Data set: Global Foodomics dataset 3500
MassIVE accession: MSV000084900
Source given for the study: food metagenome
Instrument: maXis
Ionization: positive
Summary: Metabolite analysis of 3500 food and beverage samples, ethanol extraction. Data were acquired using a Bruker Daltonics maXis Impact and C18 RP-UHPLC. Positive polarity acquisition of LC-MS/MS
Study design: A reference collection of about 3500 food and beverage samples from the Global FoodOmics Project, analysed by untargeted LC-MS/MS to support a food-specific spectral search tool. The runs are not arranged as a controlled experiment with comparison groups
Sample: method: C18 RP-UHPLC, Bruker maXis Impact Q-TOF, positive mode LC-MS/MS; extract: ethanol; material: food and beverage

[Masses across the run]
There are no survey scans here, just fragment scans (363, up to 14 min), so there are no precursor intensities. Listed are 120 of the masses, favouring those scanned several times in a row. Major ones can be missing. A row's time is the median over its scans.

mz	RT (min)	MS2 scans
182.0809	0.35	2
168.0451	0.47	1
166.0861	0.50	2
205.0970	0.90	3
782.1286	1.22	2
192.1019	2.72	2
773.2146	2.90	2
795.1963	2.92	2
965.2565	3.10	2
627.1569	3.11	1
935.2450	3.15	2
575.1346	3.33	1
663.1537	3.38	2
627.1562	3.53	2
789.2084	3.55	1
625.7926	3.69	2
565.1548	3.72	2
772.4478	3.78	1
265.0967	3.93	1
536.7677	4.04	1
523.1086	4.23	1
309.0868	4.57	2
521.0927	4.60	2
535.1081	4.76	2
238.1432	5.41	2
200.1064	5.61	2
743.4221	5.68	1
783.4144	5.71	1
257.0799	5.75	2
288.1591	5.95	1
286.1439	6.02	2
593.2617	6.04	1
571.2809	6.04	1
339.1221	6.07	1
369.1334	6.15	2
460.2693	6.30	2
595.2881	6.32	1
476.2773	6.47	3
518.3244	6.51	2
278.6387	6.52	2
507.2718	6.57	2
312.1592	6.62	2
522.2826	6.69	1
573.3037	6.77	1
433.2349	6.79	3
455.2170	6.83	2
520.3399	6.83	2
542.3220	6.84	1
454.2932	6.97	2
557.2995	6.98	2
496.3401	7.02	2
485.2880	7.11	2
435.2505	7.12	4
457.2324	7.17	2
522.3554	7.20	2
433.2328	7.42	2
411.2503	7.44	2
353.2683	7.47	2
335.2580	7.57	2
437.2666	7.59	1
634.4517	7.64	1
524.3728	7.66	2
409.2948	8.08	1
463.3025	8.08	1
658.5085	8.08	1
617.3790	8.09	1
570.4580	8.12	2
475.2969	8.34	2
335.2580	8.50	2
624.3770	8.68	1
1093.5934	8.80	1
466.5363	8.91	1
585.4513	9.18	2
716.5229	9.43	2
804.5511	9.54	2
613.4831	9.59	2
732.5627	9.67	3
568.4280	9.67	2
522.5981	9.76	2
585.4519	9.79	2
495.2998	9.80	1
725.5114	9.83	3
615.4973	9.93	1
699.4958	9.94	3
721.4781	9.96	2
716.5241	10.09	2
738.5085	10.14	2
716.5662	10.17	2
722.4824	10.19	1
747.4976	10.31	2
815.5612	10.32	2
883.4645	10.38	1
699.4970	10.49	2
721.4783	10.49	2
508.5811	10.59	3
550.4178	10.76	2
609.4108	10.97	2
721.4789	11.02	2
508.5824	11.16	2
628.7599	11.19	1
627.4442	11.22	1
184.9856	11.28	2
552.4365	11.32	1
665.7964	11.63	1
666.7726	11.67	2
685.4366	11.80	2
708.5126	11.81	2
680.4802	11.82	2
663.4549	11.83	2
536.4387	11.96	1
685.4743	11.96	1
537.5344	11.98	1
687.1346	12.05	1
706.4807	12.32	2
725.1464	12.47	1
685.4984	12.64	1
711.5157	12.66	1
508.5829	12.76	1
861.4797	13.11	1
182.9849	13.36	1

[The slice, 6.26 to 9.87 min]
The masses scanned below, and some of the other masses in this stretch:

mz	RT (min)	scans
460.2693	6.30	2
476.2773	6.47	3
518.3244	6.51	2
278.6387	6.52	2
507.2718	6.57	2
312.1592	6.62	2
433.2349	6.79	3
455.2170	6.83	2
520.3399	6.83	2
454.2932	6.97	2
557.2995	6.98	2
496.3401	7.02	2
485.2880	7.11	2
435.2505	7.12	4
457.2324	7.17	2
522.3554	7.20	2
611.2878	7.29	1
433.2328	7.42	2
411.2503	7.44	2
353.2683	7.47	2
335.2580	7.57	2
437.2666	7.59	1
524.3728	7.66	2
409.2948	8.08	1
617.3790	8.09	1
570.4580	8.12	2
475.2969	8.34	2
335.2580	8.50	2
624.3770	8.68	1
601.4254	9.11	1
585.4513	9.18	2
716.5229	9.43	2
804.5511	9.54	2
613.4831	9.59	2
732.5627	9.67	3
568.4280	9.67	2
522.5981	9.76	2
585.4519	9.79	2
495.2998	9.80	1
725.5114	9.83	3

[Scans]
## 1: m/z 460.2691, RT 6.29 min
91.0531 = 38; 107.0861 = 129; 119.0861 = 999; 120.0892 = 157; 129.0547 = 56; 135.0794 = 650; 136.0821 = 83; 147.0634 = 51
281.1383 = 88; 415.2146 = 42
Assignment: Low-mass fragments fit 119.0861 C9H11+, 107.0861 C8H11+. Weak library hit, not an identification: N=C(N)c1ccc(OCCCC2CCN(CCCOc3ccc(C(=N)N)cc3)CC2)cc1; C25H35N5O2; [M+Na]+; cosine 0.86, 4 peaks.

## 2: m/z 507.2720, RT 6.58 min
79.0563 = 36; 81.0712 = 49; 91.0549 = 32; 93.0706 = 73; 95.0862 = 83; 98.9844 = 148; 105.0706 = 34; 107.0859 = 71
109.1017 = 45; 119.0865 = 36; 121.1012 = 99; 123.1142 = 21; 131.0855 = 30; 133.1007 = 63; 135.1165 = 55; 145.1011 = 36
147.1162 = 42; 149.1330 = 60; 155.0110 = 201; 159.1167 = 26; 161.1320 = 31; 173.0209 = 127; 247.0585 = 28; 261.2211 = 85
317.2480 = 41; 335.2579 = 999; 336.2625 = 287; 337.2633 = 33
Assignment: Probably LPG 18:3, C24H43O9P, as [M+H]+.
Peak assignments:
93.0706 = C7H9+
95.0862 = C7H11+
98.9844 = H4O4P+
107.0859 = C8H11+
109.1017 = C8H13+
121.1012 = C9H13+
133.1007 = C10H13+
135.1165 = C10H15+
147.1162 = C11H15+
149.1330 = C11H17+
155.0110 = C3H8O5P+
173.0209 = C3H10O6P+
261.2211 = C18H29O+
317.2480 = C21H33O2+
335.2579 = C21H35O3+

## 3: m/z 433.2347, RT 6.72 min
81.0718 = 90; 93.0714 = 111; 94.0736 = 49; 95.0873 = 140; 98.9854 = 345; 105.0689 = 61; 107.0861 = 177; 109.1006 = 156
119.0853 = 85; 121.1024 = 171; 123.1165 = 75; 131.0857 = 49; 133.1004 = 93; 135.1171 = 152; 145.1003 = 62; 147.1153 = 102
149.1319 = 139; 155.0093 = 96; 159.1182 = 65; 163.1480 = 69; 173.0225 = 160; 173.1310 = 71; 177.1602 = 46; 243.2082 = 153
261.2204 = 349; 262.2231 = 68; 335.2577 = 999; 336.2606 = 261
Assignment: Ion C21H38O7P+, likely [M+H]+ of C21H37O7P; structure open. Class: Glycerophospholipids.
Peak assignments:
105.0689 = C8H9+
107.0861 = C8H11+
109.1006 = C8H13+
119.0853 = C9H11+
123.1165 = C9H15+
131.0857 = C10H11+
133.1004 = C10H13+
135.1171 = C10H15+
145.1003 = C11H13+
149.1319 = C11H17+
155.0093 = C3H8O5P+
163.1480 = C12H19+
261.2204 = C18H29O+
335.2577 = C21H35O3+ (H3PO4 lost)

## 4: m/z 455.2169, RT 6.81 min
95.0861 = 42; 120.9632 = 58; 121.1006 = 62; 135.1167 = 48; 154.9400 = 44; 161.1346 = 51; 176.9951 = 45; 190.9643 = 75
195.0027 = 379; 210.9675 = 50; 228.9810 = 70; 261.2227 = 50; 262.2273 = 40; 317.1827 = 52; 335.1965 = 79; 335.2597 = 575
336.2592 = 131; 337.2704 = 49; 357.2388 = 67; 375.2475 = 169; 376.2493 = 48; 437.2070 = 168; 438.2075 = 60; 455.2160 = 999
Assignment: Appears at about the same time as scan 3, and together they fit one molecule, C21H37O7P, as [M+H]+ there and [M+Na]+ here. So this ion is probably C21H37NaO7P+.

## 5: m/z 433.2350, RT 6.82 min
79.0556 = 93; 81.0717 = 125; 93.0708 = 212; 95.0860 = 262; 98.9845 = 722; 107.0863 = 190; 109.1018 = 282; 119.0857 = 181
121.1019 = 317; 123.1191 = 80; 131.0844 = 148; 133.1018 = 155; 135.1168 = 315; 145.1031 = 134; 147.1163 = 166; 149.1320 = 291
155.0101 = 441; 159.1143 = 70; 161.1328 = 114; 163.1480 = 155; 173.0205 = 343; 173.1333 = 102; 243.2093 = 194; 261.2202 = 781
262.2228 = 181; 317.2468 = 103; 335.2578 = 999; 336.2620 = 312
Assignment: Ion C21H38O7P+, likely [M+H]+ of C21H37O7P; structure open.
Peak assignments:
93.0708 = C7H9+
95.0860 = C7H11+
98.9845 = H4O4P+
107.0863 = C8H11+
109.1018 = C8H13+
119.0857 = C9H11+
121.1019 = C9H13+
131.0844 = C10H11+
133.1018 = C10H13+
135.1168 = C10H15+
147.1163 = C11H15+
149.1320 = C11H17+
155.0101 = C3H8O5P+
161.1328 = C12H17+
163.1480 = C12H19+
173.0205 = C3H10O6P+
173.1333 = C13H17+
243.2093 = C18H27+
261.2202 = C18H29O+
335.2578 = C21H35O3+ (H3PO4 lost)

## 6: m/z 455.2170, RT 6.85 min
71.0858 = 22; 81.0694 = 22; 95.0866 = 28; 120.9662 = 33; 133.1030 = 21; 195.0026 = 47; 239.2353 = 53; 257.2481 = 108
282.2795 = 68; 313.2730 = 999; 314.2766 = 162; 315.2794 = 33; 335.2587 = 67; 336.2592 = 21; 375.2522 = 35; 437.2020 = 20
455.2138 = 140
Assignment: Appears at about the same time as scan 3, and together they fit one molecule, C21H37O7P, as [M+H]+ there and [M+Na]+ here. Tentatively the lipid LPA 18:3 (C21H37O7P, [M+Na]+). This scan alone may not settle the call.
Peak assignments:
195.0026 = C3H9NaO6P+
239.2353 = C16H31O+
257.2481 = C16H33O2+
313.2730 = C19H37O3+
455.2138 = precursor

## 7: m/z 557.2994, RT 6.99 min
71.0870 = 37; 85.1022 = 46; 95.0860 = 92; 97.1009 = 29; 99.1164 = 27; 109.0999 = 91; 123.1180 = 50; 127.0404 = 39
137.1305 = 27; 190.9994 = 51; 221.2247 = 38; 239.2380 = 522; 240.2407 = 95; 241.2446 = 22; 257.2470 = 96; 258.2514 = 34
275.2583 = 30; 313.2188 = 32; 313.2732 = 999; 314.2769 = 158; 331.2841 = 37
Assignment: Tentatively the lipid SQMG 16:0 (C25H48O11S, [M+H]+).
Peak assignments:
85.1022 = C6H13+
95.0860 = C7H11+
239.2380 = C16H31O+
257.2470 = C16H33O2+
313.2732 = C19H37O3+

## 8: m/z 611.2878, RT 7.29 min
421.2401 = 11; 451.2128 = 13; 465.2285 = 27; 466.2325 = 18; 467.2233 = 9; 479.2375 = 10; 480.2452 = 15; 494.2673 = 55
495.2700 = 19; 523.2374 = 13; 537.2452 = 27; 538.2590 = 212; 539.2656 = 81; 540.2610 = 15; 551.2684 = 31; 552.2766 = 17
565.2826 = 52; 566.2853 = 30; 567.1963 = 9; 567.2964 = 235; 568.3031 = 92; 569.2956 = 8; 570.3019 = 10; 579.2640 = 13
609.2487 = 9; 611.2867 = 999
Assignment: Ion C35H39N4O6+, likely [M+H]+ of C35H38N4O6; structure open.
Peak assignments:
465.2285 = C29H29N4O2+
466.2325 = C26H32N3O5+
480.2452 = C34H30N3+
523.2374 = C31H31N4O4+ (C4H8O2 lost)
538.2590 = C34H36NO5+ (CH3N3O lost)
539.2656 = C32H35N4O4+ (C3H4O2 lost)
551.2684 = C33H35N4O4+ (C2H4O2 lost)
565.2826 = C34H37N4O4+ (CH2O2 lost)
566.2853 = C34H38N4O4+•
567.2964 = C34H39N4O4+ (CO2 lost)
579.2640 = C34H35N4O5+ (CH4O lost)
611.2867 = precursor

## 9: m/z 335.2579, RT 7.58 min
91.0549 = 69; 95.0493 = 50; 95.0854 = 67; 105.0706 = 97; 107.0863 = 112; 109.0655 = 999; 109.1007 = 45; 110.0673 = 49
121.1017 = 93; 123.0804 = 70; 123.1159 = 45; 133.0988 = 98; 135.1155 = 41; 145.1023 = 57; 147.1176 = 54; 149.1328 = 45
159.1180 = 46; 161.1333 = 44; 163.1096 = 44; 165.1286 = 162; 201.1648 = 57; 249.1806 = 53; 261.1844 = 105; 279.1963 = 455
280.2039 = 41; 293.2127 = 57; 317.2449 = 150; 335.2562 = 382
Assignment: Tentative composition C21H35O3+.
Peak assignments:
91.0549 = C7H7+
95.0493 = C6H7O+
95.0854 = C7H11+
105.0706 = C8H9+
107.0863 = C8H11+
109.0655 = C7H9O+
109.1007 = C8H13+
121.1017 = C9H13+
123.0804 = C8H11O+
123.1159 = C9H15+
145.1023 = C11H13+
147.1176 = C11H15+
149.1328 = C11H17+
161.1333 = C12H17+
201.1648 = C15H21+
261.1844 = C17H25O2+ (C4H10O lost)
279.1963 = C17H27O3+ (C4H8 lost)
293.2127 = C18H29O3+ (C3H6 lost)
335.2562 = precursor

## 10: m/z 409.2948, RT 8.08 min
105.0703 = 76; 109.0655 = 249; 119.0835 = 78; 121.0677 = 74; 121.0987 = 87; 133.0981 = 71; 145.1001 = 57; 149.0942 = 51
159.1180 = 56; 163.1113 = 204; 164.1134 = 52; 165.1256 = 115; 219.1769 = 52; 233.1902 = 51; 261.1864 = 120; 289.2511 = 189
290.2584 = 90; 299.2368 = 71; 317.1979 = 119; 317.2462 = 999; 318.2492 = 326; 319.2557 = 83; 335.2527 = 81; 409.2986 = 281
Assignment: Ion formula C24H41O5+; adduct and structure open.
Peak assignments:
105.0703 = C8H9+
109.0655 = C7H9O+
145.1001 = C11H13+
159.1180 = C12H15+
163.1113 = C11H15O+
233.1902 = C16H25O+
261.1864 = C17H25O2+
289.2511 = C20H33O+
299.2368 = C21H31O+
317.2462 = C21H33O2+ (C3H8O3 lost)
409.2986 = precursor

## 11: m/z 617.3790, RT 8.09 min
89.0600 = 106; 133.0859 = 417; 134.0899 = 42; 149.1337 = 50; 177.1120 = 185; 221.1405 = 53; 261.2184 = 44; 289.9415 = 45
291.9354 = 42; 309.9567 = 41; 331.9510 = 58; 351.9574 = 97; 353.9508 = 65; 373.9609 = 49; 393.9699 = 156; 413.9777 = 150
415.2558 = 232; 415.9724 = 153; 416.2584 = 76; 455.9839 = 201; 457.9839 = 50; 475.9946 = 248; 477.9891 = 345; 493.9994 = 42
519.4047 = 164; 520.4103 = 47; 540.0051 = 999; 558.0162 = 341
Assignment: Tentative composition C32H58O9P+. Another ion of the same compound would help confirm this. Much of the strong signal is not assigned to this ion.

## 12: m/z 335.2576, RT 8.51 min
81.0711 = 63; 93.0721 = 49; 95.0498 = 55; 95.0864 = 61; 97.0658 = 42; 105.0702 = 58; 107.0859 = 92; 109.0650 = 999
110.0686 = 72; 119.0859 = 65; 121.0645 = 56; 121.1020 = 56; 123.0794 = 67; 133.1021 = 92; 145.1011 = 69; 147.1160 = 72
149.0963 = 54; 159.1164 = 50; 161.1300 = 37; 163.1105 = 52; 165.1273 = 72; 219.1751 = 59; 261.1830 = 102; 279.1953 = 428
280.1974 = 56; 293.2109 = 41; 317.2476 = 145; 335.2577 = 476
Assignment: Tentative composition C21H35O3+.
Peak assignments:
95.0498 = C6H7O+
95.0864 = C7H11+
97.0658 = C6H9O+
105.0702 = C8H9+
107.0859 = C8H11+
109.0650 = C7H9O+
119.0859 = C9H11+
121.0645 = C8H9O+
121.1020 = C9H13+
123.0794 = C8H11O+
133.1021 = C10H13+
145.1011 = C11H13+
147.1160 = C11H15+
149.0963 = C10H13O+
159.1164 = C12H15+
163.1105 = C11H15O+
165.1273 = C11H17O+
219.1751 = C15H23O+
261.1830 = C17H25O2+ (C4H10O lost)
279.1953 = C17H27O3+ (C4H8 lost)
293.2109 = C18H29O3+ (C3H6 lost)
317.2476 = C21H33O2+ (H2O lost)
335.2577 = precursor

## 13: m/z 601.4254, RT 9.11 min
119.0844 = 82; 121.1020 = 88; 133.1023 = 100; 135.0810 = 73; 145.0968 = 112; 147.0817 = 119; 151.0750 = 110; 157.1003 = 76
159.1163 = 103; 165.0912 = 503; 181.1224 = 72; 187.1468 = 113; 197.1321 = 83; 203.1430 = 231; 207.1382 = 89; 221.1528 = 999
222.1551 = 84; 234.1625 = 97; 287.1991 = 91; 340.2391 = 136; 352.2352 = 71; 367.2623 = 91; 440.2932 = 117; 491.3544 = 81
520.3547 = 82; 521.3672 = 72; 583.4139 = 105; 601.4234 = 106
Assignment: Ion formula C40H57O4+; adduct and structure open.
Peak assignments:
119.0844 = C9H11+
121.1020 = C9H13+
133.1023 = C10H13+
135.0810 = C9H11O+
151.0750 = C9H11O2+
157.1003 = C12H13+
159.1163 = C12H15+
165.0912 = C10H13O2+
181.1224 = C11H17O2+
187.1468 = C14H19+
197.1321 = C15H17+
203.1430 = C14H19O+
207.1382 = C13H19O2+
221.1528 = C14H21O2+
287.1991 = C19H27O2+
340.2391 = C23H32O2+•
367.2623 = C25H35O2+
440.2932 = C28H40O4+•
491.3544 = C33H47O3+
583.4139 = C40H55O3+ (H2O lost)
601.4234 = precursor

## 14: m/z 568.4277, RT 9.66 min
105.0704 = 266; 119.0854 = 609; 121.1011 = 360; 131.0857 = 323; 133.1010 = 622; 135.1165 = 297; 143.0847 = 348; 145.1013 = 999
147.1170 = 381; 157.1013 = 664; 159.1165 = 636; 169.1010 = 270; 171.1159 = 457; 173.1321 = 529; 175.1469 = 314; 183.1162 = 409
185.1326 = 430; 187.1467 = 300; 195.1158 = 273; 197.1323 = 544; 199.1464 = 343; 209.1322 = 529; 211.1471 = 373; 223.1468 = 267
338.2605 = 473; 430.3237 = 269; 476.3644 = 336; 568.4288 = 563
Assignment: Low-mass fragments fit 173.1321 C13H17+, 169.1010 C13H13+, 159.1165 C12H15+, 157.1013 C12H13+, 147.1170 C11H15+, 145.1013 C11H13+, 135.1165 C10H15+, 133.1010 C10H13+, 131.0857 C10H11+, 121.1011 C9H13+, 119.0854 C9H11+, 105.0704 C8H9+. Formula candidates: C36H59NO2P+ 0.10.

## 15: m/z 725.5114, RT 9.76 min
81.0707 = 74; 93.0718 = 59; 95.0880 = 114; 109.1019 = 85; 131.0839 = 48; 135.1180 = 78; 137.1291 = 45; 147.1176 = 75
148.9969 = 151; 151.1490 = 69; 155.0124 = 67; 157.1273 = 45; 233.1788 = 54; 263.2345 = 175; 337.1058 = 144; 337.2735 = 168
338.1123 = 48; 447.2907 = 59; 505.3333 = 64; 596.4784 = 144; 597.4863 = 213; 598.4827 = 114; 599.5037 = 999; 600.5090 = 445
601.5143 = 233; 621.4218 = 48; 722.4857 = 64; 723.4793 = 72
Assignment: Ion C41H74O8P+, likely [M+H]+ of C41H73O8P; structure open.
Peak assignments:
81.0707 = C6H9+
109.1019 = C8H13+
147.1176 = C11H15+
151.1490 = C11H19+
337.2735 = C21H37O3+
599.5037 = C39H67O4+

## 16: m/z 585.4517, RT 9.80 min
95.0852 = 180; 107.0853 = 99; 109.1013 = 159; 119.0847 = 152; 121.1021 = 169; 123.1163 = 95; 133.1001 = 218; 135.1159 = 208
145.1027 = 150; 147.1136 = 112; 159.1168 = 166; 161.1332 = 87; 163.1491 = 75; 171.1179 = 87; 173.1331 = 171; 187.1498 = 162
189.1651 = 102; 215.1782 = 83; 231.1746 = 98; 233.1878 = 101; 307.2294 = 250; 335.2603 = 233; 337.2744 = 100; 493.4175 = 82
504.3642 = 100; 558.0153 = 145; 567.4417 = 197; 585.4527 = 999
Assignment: Ion formula C37H61O5+; adduct and structure open.
Peak assignments:
95.0852 = C7H11+
107.0853 = C8H11+
109.1013 = C8H13+
119.0847 = C9H11+
121.1021 = C9H13+
123.1163 = C9H15+
133.1001 = C10H13+
135.1159 = C10H15+
159.1168 = C12H15+
161.1332 = C12H17+
163.1491 = C12H19+
171.1179 = C13H15+
173.1331 = C13H17+
189.1651 = C14H21+
215.1782 = C16H23+
231.1746 = C16H23O+
335.2603 = C21H35O3+
337.2744 = C21H37O3+
567.4417 = C37H59O4+ (H2O lost)
585.4527 = precursor

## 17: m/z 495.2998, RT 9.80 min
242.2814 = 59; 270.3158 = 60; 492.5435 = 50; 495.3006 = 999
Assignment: Tentative composition C33H39N2O2+. This scan alone may not settle the call.

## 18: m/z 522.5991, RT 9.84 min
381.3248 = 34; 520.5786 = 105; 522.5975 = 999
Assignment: Tentative composition C36H76N+.

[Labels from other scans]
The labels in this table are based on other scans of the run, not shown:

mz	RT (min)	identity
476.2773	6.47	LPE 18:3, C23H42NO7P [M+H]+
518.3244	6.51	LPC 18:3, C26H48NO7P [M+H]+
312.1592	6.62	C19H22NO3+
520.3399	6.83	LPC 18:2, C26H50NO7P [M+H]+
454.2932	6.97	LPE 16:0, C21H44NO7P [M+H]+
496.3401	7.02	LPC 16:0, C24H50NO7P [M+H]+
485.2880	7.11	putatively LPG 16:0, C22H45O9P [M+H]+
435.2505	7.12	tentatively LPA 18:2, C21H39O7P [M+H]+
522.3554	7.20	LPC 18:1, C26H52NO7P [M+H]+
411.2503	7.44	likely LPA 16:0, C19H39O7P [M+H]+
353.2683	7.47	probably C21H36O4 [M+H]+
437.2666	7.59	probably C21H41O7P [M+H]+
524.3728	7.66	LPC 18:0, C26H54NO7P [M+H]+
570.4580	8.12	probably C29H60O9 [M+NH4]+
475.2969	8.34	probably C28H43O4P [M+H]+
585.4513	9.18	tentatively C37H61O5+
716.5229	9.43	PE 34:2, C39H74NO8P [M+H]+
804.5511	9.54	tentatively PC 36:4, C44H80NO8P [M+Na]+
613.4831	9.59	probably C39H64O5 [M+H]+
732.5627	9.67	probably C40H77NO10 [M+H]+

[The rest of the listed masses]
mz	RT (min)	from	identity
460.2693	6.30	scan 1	unlabelled
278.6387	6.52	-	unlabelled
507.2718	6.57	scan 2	likely LPG 18:3, C24H43O9P [M+H]+
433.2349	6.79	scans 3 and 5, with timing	probably [M+H]+ of the molecule that gives 455.2170 (tentatively LPA 18:3)
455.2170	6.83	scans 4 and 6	tentatively LPA 18:3, C21H37O7P [M+Na]+
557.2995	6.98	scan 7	tentatively SQMG 16:0, C25H48O11S [M+H]+
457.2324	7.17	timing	probably [M+Na]+ of the molecule that gives 435.2505 (tentatively LPA 18:2)
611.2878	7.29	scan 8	probably C35H38N4O6 [M+H]+
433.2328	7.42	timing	probably [M+Na]+ of the molecule that gives 411.2503 (likely LPA 16:0)
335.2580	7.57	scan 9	tentatively C21H35O3+
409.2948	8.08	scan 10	C24H41O5+
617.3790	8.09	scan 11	tentatively C32H58O9P+ (the spectrum may be mixed)
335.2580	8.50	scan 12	tentatively C21H35O3+
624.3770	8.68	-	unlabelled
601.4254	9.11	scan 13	C40H57O4+
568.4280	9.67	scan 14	unlabelled
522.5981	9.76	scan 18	tentatively C36H76N+
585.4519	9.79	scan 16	C37H61O5+
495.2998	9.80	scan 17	tentatively C33H39N2O2+
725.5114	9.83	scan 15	probably C41H73O8P [M+H]+

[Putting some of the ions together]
- At 6.83 min, 2 masses probably come from one molecule, tentatively LPA 18:3 (C21H37O7P): 455.2170 [M+Na]+ and 433.2349 [M+H]+.
- At 7.12 min, 2 masses probably come from one molecule, tentatively LPA 18:2 (C21H39O7P): 435.2505 [M+H]+ and 457.2324 [M+Na]+.
- At 7.44 min, 2 masses probably come from one molecule, likely LPA 16:0 (C19H39O7P): 411.2503 [M+H]+ and 433.2328 [M+Na]+.